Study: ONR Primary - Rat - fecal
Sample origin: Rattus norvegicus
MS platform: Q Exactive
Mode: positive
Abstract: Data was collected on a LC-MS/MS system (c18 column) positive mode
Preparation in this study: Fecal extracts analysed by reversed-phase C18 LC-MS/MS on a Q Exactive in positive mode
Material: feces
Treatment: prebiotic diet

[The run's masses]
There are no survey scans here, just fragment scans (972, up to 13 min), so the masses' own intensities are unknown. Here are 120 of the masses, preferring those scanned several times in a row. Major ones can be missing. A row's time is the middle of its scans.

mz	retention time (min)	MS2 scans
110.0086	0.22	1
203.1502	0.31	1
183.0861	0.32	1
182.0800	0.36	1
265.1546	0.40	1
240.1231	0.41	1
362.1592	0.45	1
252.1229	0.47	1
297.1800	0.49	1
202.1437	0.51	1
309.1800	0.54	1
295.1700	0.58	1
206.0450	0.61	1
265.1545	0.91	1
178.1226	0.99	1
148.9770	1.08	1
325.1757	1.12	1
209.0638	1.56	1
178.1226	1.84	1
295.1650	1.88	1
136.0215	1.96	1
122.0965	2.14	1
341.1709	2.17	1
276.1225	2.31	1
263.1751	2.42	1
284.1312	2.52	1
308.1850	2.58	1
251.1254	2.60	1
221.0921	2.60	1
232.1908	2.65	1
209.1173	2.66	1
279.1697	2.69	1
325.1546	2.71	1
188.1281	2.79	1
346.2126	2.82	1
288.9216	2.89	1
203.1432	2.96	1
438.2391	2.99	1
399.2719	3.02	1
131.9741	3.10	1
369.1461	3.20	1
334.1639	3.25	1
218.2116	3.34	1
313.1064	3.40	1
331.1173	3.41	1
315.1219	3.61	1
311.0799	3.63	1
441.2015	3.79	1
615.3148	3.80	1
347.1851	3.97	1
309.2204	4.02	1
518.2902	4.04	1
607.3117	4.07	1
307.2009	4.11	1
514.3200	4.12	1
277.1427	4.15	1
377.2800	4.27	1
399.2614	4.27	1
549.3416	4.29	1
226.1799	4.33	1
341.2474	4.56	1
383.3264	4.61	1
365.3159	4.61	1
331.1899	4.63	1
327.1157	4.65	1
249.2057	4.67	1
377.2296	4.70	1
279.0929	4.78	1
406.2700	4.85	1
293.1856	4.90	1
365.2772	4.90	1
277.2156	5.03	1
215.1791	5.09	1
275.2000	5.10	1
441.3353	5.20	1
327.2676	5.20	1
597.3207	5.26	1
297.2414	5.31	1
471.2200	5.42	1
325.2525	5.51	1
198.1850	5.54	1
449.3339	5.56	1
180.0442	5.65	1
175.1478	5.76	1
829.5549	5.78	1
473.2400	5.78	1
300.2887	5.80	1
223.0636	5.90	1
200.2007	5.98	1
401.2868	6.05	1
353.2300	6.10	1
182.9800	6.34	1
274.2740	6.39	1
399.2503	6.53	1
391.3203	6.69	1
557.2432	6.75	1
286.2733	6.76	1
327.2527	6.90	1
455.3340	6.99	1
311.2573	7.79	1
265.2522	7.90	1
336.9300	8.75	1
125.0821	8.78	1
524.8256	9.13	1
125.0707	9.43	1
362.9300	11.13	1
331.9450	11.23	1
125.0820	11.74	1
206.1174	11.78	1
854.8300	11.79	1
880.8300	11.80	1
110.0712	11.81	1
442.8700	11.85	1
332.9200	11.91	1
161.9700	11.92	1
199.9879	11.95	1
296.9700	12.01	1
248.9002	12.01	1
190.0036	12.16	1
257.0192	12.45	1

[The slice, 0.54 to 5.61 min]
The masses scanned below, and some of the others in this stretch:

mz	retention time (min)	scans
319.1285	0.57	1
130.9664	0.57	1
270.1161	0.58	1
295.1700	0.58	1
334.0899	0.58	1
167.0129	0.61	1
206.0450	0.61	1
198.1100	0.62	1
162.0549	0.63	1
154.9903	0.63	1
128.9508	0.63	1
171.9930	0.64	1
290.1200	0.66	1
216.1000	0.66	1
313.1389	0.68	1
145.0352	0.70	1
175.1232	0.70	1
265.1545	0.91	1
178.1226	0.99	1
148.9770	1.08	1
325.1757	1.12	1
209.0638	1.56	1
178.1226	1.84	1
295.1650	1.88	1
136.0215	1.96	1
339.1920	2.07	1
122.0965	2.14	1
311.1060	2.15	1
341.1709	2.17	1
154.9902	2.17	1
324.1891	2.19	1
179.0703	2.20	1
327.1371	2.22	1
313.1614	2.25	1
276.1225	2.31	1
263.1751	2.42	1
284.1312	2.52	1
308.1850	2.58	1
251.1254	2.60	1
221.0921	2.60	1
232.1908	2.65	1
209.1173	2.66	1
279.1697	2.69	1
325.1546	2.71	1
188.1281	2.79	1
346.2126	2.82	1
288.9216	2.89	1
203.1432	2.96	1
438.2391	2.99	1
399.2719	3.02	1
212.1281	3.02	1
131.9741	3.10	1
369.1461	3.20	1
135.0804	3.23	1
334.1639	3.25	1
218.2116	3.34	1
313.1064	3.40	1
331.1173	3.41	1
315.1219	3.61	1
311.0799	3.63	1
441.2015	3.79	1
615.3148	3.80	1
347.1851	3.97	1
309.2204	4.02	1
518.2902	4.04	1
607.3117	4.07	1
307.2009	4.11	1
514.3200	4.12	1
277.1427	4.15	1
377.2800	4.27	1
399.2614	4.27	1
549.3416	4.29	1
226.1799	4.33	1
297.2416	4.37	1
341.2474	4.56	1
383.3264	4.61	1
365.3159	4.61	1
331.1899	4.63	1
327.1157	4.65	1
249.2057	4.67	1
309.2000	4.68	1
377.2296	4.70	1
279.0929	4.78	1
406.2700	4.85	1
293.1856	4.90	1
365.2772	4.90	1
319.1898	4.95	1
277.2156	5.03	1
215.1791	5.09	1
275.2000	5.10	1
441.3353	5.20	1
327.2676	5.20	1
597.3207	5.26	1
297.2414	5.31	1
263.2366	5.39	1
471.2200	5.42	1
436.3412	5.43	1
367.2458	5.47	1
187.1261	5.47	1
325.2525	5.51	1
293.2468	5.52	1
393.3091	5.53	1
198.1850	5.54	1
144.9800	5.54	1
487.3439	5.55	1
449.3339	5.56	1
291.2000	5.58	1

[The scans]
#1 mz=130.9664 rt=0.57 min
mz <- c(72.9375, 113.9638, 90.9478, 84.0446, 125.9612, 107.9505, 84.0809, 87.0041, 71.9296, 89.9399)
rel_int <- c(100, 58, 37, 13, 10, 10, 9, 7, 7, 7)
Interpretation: Reads as inorganic or metal-containing ion. Estimated probability 0.80.

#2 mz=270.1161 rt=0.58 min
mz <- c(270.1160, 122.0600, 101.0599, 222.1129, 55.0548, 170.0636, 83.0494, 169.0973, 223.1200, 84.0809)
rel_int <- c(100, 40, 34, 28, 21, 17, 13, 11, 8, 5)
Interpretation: Best ion formula, uncertain: C12H17N2O5+. What was isolated is the M+1 isotope of that ion. Estimated probability 0.63.

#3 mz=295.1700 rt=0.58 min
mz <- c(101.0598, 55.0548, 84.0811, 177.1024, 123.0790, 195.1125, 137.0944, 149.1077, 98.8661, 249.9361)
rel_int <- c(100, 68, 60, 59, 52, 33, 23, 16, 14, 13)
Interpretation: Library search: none. Formula: undetermined. By mass alone: 149.1077 C9H13N2+, 101.0598 C5H9O2+, 84.0811 C5H10N+, 55.0548 C4H7+. Commonly read as 84.0811 (lysine or pipecolate immonium), though other structures fit.

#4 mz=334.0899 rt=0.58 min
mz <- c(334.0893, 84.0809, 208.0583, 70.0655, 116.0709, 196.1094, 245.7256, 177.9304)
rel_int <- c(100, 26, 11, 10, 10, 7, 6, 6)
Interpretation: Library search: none. Tentative formulas, best first: C11H21KNO8+, score 0.11. By mass alone: 116.0709 C5H10NO2+, 84.0809 C5H10N+, 70.0655 C4H8N+. Commonly read as 84.0809 (lysine or pipecolate immonium), 70.0655 (proline immonium), though other structures fit.

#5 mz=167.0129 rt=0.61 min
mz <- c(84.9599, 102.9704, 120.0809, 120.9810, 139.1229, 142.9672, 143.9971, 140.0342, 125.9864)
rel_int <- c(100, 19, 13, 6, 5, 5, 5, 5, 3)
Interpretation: Probably not a sample metabolite as such: calcium adduct ion, CaC5H7N2O2+. Estimated probability 0.86.

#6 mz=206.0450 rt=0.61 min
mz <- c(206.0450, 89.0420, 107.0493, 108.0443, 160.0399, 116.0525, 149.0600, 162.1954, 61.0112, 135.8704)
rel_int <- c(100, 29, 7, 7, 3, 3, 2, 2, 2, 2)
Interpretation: Likely formula C10H7NO4 ([M+H]+, ion C10H8NO4+).

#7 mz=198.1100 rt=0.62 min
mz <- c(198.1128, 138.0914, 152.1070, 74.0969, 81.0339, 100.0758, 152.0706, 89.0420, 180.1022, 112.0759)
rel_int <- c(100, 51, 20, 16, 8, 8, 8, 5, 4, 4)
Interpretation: Likely formula C10H15NO3 ([M+H]+, ion C10H16NO3+). Estimated probability 0.78.
Peak assignments:
- 74.0969 C4H12N+ loss of C6H4O3
- 81.0339 C5H5O+ loss of C5H11NO2
- 100.0758 C5H10NO+ loss of C5H6O2
- 112.0759 C6H10NO+ loss of C4H6O2
- 138.0914 C8H12NO+ loss of C2H4O2
- 152.0706 C8H10NO2+ loss of C2H6O
- 152.1070 C9H14NO+ loss of CH2O2
- 180.1022 C10H14NO2+ loss of H2O
- 198.1128 precursor

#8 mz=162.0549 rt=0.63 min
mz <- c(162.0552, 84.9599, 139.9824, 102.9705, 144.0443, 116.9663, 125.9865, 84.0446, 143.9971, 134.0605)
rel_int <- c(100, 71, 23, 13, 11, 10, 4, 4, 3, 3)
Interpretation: Best ion formula, uncertain: C9H8NO2+.

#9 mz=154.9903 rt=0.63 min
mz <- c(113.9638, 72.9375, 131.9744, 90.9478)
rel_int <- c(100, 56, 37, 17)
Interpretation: Reads as inorganic or metal-containing ion. Estimated probability 0.80.

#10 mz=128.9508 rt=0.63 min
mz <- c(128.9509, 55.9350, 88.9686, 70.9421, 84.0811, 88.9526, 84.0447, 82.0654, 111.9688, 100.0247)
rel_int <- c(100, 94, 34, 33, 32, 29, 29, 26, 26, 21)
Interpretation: Reads as inorganic or metal-containing ion. Estimated probability 0.80.

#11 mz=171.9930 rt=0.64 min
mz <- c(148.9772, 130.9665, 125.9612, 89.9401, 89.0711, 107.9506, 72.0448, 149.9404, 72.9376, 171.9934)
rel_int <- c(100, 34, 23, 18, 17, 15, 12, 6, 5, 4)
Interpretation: Reads as inorganic or metal-containing ion. Estimated probability 0.80.

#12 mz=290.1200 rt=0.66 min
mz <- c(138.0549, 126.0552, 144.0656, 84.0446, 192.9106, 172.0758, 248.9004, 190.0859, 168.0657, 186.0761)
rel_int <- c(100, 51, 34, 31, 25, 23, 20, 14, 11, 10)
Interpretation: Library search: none. Tentative formulas, best first: C10H21NNaO7+, score 0.08. By mass alone: 138.0549 C7H8NO2+, 126.0552 C6H8NO2+, 84.0446 C4H6NO+. Commonly read as 84.0446 (glutamate or glutamine fragment), though other structures fit.

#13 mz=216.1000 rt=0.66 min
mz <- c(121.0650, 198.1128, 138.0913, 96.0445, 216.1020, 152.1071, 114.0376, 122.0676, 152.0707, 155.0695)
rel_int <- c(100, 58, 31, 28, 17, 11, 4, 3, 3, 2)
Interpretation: Likely formula C13H13NO2 ([M+H]+, ion C13H14NO2+). Estimated probability 0.85.
Peak assignments:
- 96.0445 C5H6NO+ loss of C8H8O
- 121.0650 C8H9O+ loss of C5H5NO
- 216.1020 precursor

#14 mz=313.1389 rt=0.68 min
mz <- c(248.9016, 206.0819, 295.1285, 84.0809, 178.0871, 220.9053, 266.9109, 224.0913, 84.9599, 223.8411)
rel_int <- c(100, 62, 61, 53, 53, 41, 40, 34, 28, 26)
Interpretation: Best ion formula, uncertain: C14H21N2O6+. A better scan would help confirm this. Estimated probability 0.73.
Peak assignments:
- 84.0809 C5H10N+
- 178.0871 C10H12NO2+ loss of C4H9NO4
- 206.0819 C11H12NO3+ loss of C3H9NO3
- 224.0913 C11H14NO4+ loss of C3H7NO2
- 295.1285 C14H19N2O5+ loss of H2O

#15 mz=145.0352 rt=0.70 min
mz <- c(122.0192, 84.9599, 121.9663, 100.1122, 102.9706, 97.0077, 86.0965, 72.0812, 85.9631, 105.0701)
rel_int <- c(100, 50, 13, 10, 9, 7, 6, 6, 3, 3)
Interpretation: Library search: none. Formula: undetermined.

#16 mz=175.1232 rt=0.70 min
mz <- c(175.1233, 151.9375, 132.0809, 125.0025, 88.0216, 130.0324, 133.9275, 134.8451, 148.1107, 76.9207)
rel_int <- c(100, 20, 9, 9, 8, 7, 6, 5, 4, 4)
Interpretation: Ion formula C11H15N2+; adduct and structure open. A better scan would help confirm this.

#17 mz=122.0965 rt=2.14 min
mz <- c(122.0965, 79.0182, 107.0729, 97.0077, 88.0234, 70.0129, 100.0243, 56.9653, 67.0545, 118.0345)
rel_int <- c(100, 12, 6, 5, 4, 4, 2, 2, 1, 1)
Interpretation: Likely formula C8H11N ([M+H]+, ion C8H12N+).

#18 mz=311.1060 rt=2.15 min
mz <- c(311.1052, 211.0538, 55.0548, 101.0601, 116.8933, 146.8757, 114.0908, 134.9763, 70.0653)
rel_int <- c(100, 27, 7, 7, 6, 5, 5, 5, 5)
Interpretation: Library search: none. Tentative formulas, best first: C14H19N2O4S+, score 0.35. By mass alone: 101.0601 C5H9O2+, 70.0653 C4H8N+, 55.0548 C4H7+. Commonly read as 70.0653 (proline immonium), though other structures fit.

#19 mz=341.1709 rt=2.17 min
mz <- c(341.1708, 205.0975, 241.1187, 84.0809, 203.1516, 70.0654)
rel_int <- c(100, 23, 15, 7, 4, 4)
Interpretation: Best ion formula, uncertain: C16H25N2O6+. A better scan would help confirm this. Estimated probability 0.85.
Chance of each structure for C16H24N2O6 [M+H]+:
- Miridesap, O=C(O)C1CCCN1C(=O)CCCCC(=O)N1CCCC1C(=O)O, p=10%
- something else, p=90%
Peak assignments:
- 70.0654 C4H8N+
- 84.0809 C5H10N+
- 205.0975 C11H13N2O2+ loss of C5H12O4
- 241.1187 C11H17N2O4+ loss of C5H8O2
- 341.1708 precursor

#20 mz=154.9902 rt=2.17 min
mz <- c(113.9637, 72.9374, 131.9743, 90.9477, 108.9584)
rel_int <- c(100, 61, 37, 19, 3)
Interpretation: Reads as inorganic or metal-containing ion. Estimated probability 0.80.

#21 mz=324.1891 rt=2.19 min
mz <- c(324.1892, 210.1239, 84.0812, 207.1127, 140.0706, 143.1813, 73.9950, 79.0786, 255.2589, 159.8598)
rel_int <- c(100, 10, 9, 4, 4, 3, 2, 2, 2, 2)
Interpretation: Likely formula C14H27N3O4 ([M+Na]+, ion C14H27N3NaO4+). A better scan would help confirm this. Estimated probability 0.81.
Peak assignments:
- 84.0812 C5H10N+
- 140.0706 C7H10NO2+ loss of C7H17N2NaO2
- 207.1127 C11H15N2O2+
- 210.1239 C10H16N3O2+
- 324.1892 precursor

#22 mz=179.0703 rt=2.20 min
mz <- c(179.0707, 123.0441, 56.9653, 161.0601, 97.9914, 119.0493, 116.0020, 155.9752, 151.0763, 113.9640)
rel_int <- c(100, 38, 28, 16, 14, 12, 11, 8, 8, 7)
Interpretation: Likely formula C10H10O3 ([M+H]+, ion C10H11O3+). Estimated probability 0.74.
Chance of each structure for C10H10O3 [M+H]+:
- 5,6-dihydroxy-2-methyl-2,3-dihydroinden-1-one, CC1Cc2cc(O)c(O)cc2C1=O, p=9%
- Coniferyl aldehyde, COc1cc(C=CC=O)ccc1O, p=5%
- something else, p=86%
Peak assignments:
- 119.0493 C8H7O+ loss of C2H4O2
- 123.0441 C7H7O2+ loss of C3H4O
- 151.0763 C9H11O2+ loss of CO
- 161.0601 C10H9O2+ loss of H2O
- 179.0707 precursor

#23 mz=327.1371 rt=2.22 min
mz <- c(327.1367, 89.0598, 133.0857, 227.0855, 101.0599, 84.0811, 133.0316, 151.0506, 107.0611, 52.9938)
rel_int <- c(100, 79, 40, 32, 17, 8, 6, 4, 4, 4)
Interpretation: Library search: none. Tentative formulas, best first: C15H23N2O4S+, score 0.66. If right, neutral C15H22N2O4S, [M+H]+. Assuming C15H23N2O4S+: peaks explained: 227.0855 C10H15N2O2S+, 151.0506 C7H7N2O2+, 133.0316 C5H9O2S+, 107.0611 C6H7N2+, 101.0599 C5H9O2+, 84.0811 C5H10N+.

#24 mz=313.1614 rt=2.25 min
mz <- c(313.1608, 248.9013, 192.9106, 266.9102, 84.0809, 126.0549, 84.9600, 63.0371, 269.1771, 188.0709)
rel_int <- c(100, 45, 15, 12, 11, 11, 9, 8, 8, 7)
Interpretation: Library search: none. Formula: undetermined. By mass alone: 84.0809 C5H10N+. Commonly read as 84.0809 (lysine or pipecolate immonium), though other structures fit.

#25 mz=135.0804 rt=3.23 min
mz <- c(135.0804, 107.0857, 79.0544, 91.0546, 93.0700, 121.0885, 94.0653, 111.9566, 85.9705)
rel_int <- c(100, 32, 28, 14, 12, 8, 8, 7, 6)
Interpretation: Ion formula C9H11O+; adduct and structure open. A better scan would help confirm this. Estimated probability 0.98.
Peak assignments:
- 79.0544 C6H7+ loss of C3H4O
- 91.0546 C7H7+ loss of C2H4O
- 93.0700 C7H9+ loss of C2H2O
- 107.0857 C8H11+ loss of CO
- 135.0804 precursor

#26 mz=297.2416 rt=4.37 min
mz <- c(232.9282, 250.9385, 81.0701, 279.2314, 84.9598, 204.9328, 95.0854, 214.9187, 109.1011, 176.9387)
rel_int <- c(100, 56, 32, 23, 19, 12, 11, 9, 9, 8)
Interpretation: Ion formula C18H33O3+; adduct and structure open. Some main peaks are unassigned, so the spectrum may be mixed.

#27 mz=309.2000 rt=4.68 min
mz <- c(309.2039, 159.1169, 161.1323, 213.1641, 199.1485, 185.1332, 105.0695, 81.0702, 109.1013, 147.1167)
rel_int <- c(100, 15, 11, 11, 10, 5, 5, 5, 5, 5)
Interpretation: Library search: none. Formula: undetermined. By mass alone: 161.1323 C12H17+, 159.1169 C12H15+, 147.1167 C11H15+, 109.1013 C8H13+, 105.0695 C8H9+, 81.0702 C6H9+.

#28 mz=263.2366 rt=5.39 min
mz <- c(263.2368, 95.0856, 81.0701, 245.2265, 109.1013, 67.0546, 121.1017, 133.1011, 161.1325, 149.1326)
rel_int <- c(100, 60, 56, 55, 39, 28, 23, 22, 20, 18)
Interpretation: Ion formula C18H31O+; adduct and structure open. Estimated probability 1.00. Class: Fatty Acyls.
Peak assignments:
- 67.0546 C5H7+ loss of C13H24O
- 81.0701 C6H9+ loss of C12H22O
- 95.0856 C7H11+ loss of C11H20O
- 109.1013 C8H13+ loss of C10H18O
- 121.1017 C9H13+ loss of C9H18O
- 133.1011 C10H13+ loss of C8H18O
- 149.1326 C11H17+ loss of C7H14O
- 161.1325 C12H17+ loss of C6H14O
- 245.2265 C18H29+ loss of H2O
- 263.2368 precursor

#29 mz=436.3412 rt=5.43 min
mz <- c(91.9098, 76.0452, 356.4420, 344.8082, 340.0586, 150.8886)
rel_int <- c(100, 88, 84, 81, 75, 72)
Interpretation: Best ion formula, uncertain: C26H46NO4+.

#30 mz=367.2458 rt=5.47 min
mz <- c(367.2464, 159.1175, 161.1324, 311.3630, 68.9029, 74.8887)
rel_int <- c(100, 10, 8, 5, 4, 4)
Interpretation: Best ion formula, uncertain: C21H35O5+. A better scan would help confirm this. Estimated probability 0.88.
Peak assignments:
- 159.1175 C12H15+
- 161.1324 C12H17+
- 367.2464 precursor

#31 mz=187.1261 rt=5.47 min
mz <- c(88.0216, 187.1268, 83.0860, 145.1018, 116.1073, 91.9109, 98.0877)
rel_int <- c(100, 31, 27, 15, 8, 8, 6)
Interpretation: Best ion formula, uncertain: C9H19N2S+. Estimated probability 0.81.
Chance of each structure for C9H18N2S [M+H]+:
- 3-cyclohexyl-1,1-dimethylthiourea, CN(C)C(=S)NC1CCCCC1, p=37%
- something else, p=63%
Peak assignments:
- 83.0860 C6H11+ loss of C3H8N2S
- 88.0216 C3H6NS+ loss of C6H13N
- 187.1268 precursor

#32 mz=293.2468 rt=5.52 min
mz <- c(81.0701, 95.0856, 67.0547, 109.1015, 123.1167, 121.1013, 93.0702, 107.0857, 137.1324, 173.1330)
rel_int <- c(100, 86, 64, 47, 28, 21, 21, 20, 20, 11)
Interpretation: A weak lead: FA 18:3 methyl ester, C19H32O2, [M+H]+. Estimated probability 0.58.
Peak assignments:
- 67.0547 C5H7+
- 81.0701 C6H9+
- 93.0702 C7H9+
- 95.0856 C7H11+ loss of C12H22O2
- 107.0857 C8H11+ loss of C11H22O2
- 109.1015 C8H13+ loss of C11H20O2
- 121.1013 C9H13+ loss of C10H20O2
- 123.1167 C9H15+ loss of C10H18O2
- 137.1324 C10H17+ loss of C9H16O2

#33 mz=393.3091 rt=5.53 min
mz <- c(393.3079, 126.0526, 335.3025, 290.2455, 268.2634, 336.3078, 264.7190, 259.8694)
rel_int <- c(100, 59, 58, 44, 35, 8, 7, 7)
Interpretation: Likely Myristamidopropyl betaine, CCCCCCCCCCCCCC(=O)NCCC[N+](C)(C)CC(=O)[O-] or a close isomer (C21H42N2O3, [M+Na]+). Estimated probability 0.74. Class: Carboxylic acids and derivatives.
Peak assignments:
- 126.0526 C4H9NNaO2+
- 268.2634 C17H34NO+ loss of C4H8NNaO2
- 290.2455 C17H33NNaO+ loss of C4H9NO2
- 335.3025 C19H40N2NaO+ loss of C2H2O2
- 393.3079 precursor

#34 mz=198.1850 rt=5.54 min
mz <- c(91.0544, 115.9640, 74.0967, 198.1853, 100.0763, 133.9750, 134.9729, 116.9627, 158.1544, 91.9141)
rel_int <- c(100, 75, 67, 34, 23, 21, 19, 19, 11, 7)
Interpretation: Best ion formula, uncertain: C12H24NO+. Estimated probability 0.90.
Peak assignments:
- 74.0967 C4H12N+ loss of C8H12O
- 91.0544 C7H7+
- 100.0763 C5H10NO+ loss of C7H14
- 158.1544 C9H20NO+ loss of C3H4
- 198.1853 precursor

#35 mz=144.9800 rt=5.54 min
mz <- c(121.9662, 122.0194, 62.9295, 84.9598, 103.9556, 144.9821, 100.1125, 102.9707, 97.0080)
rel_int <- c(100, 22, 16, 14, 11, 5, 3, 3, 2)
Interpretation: Reads as inorganic or metal-containing ion. Estimated probability 0.80.

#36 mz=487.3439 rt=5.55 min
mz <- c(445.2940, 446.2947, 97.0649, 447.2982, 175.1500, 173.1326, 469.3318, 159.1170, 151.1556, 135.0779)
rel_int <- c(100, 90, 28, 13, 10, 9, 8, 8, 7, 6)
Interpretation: Best ion formula, uncertain: C30H47O5+. A better scan would help confirm this. Estimated probability 0.70.
Peak assignments:
- 97.0649 C6H9O+
- 159.1170 C12H15+
- 173.1326 C13H17+
- 445.2940 C27H41O5+ loss of C3H6
- 469.3318 C30H45O4+ loss of H2O

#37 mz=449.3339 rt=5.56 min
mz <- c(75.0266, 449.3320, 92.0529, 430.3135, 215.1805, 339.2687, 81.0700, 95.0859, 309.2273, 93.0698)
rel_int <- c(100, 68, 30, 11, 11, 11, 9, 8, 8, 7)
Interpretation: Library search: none. Formula: undetermined. By mass alone: 95.0859 C7H11+, 93.0698 C7H9+, 81.0700 C6H9+.

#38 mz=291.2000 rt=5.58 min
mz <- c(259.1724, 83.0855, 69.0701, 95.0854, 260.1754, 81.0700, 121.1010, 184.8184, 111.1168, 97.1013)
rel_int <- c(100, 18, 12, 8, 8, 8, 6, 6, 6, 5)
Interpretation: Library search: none. Formula: undetermined. By mass alone: 111.1168 C8H15+, 97.1013 C7H13+, 83.0855 C6H11+, 81.0700 C6H9+, 69.0701 C5H9+.

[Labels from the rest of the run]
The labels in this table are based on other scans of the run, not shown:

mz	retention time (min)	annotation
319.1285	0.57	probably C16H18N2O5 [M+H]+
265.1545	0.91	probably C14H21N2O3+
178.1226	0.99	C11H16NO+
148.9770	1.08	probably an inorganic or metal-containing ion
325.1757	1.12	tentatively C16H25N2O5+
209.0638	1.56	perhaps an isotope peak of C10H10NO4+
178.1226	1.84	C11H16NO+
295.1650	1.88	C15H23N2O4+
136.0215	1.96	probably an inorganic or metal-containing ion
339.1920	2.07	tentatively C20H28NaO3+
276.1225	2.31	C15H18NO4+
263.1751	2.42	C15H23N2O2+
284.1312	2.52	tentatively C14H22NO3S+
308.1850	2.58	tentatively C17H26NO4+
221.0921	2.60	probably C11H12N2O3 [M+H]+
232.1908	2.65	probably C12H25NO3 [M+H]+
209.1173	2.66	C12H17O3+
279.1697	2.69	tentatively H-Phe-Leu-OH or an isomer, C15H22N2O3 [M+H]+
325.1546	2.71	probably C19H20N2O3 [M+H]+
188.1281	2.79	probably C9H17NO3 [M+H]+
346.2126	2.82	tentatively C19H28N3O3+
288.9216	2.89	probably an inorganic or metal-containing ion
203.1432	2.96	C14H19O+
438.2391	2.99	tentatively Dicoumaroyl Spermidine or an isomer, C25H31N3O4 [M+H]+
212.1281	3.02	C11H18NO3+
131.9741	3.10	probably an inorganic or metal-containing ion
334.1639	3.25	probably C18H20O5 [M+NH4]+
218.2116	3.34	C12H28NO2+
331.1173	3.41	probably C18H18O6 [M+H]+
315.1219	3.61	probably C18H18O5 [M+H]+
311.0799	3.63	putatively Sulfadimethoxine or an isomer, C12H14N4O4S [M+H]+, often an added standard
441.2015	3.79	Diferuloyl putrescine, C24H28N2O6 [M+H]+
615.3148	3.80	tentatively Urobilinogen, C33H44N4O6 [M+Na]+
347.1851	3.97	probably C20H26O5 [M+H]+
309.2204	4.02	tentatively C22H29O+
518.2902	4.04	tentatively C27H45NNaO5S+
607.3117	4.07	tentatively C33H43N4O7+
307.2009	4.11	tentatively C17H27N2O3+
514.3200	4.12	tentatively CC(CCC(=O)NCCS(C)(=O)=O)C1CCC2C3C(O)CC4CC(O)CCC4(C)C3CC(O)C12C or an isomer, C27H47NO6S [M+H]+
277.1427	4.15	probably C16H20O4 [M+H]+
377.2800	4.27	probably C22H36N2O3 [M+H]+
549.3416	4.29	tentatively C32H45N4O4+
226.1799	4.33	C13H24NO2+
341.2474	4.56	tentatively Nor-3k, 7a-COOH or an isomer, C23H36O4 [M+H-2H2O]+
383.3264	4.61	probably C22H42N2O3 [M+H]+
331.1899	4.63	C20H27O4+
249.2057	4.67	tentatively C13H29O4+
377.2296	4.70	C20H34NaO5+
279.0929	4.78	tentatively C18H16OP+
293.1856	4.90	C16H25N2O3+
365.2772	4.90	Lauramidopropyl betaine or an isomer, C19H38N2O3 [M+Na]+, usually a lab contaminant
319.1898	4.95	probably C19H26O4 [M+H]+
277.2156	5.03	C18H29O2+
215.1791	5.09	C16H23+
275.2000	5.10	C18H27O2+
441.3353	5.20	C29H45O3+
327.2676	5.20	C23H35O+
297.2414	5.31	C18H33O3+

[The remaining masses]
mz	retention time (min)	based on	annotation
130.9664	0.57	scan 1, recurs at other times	probably an inorganic or metal-containing ion (perhaps background, or a peak's tail)
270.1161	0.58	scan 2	perhaps an isotope peak of C12H17N2O5+
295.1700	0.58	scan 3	unknown
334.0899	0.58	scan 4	unknown
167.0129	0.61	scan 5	probably a calcium adduct ion
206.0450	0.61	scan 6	probably C10H7NO4 [M+H]+
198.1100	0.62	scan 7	probably C10H15NO3 [M+H]+
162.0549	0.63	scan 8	tentatively C9H8NO2+
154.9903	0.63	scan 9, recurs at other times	probably an inorganic or metal-containing ion (perhaps background, or a peak's tail)
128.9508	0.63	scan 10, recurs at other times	probably an inorganic or metal-containing ion (perhaps background, or a peak's tail)
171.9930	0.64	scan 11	probably an inorganic or metal-containing ion
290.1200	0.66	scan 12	unknown
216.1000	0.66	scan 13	probably C13H13NO2 [M+H]+
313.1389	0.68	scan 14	tentatively C14H21N2O6+
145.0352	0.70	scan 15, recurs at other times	unknown (perhaps background, or a peak's tail)
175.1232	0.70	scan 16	probably C11H15N2+
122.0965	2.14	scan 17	probably C8H11N [M+H]+
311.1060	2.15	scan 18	unknown
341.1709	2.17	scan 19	tentatively C16H25N2O6+
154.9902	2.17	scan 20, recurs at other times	probably an inorganic or metal-containing ion (perhaps background, or a peak's tail)
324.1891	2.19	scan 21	probably C14H27N3O4 [M+Na]+
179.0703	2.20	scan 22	probably C10H10O3 [M+H]+
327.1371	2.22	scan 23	unknown
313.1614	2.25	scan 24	unknown
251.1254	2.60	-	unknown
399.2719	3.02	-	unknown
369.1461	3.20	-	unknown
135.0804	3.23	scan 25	probably C9H11O+
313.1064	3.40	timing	probably [M+H-H2O]+ of the molecule that gives 331.1173 (C18H18O6)
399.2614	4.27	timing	probably [M+Na]+ of the molecule that gives 377.2800 (C22H36N2O3)
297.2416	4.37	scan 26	probably C18H33O3+ (the spectrum may be mixed)
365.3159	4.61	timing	probably [M+H-H2O]+ of the molecule that gives 383.3264 (C22H42N2O3)
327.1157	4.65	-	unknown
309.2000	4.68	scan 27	unknown
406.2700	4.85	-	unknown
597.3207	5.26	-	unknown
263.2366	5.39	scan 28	C18H31O+
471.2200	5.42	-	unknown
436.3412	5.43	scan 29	tentatively C26H46NO4+
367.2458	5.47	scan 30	tentatively C21H35O5+
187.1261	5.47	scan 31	tentatively C9H19N2S+
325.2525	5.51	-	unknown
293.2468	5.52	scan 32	tentatively FA 18:3 methyl ester, C19H32O2 [M+H]+
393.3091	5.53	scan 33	likely Myristamidopropyl betaine or an isomer, C21H42N2O3 [M+Na]+, usually a lab contaminant
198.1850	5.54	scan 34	tentatively C12H24NO+
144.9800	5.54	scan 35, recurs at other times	probably an inorganic or metal-containing ion (perhaps background, or a peak's tail)
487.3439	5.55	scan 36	tentatively C30H47O5+
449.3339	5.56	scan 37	unknown
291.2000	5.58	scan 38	unknown

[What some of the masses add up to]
- At 3.41 min, 2 masses probably come from one molecule, C18H18O6: 331.1173 [M+H]+ and 313.1064 [M+H-H2O]+.
- At 4.27 min, 2 masses probably come from one molecule, C22H36N2O3: 377.2800 [M+H]+ and 399.2614 [M+Na]+.
- At 4.61 min, 2 masses probably come from one molecule, C22H42N2O3: 383.3264 [M+H]+ and 365.3159 [M+H-H2O]+.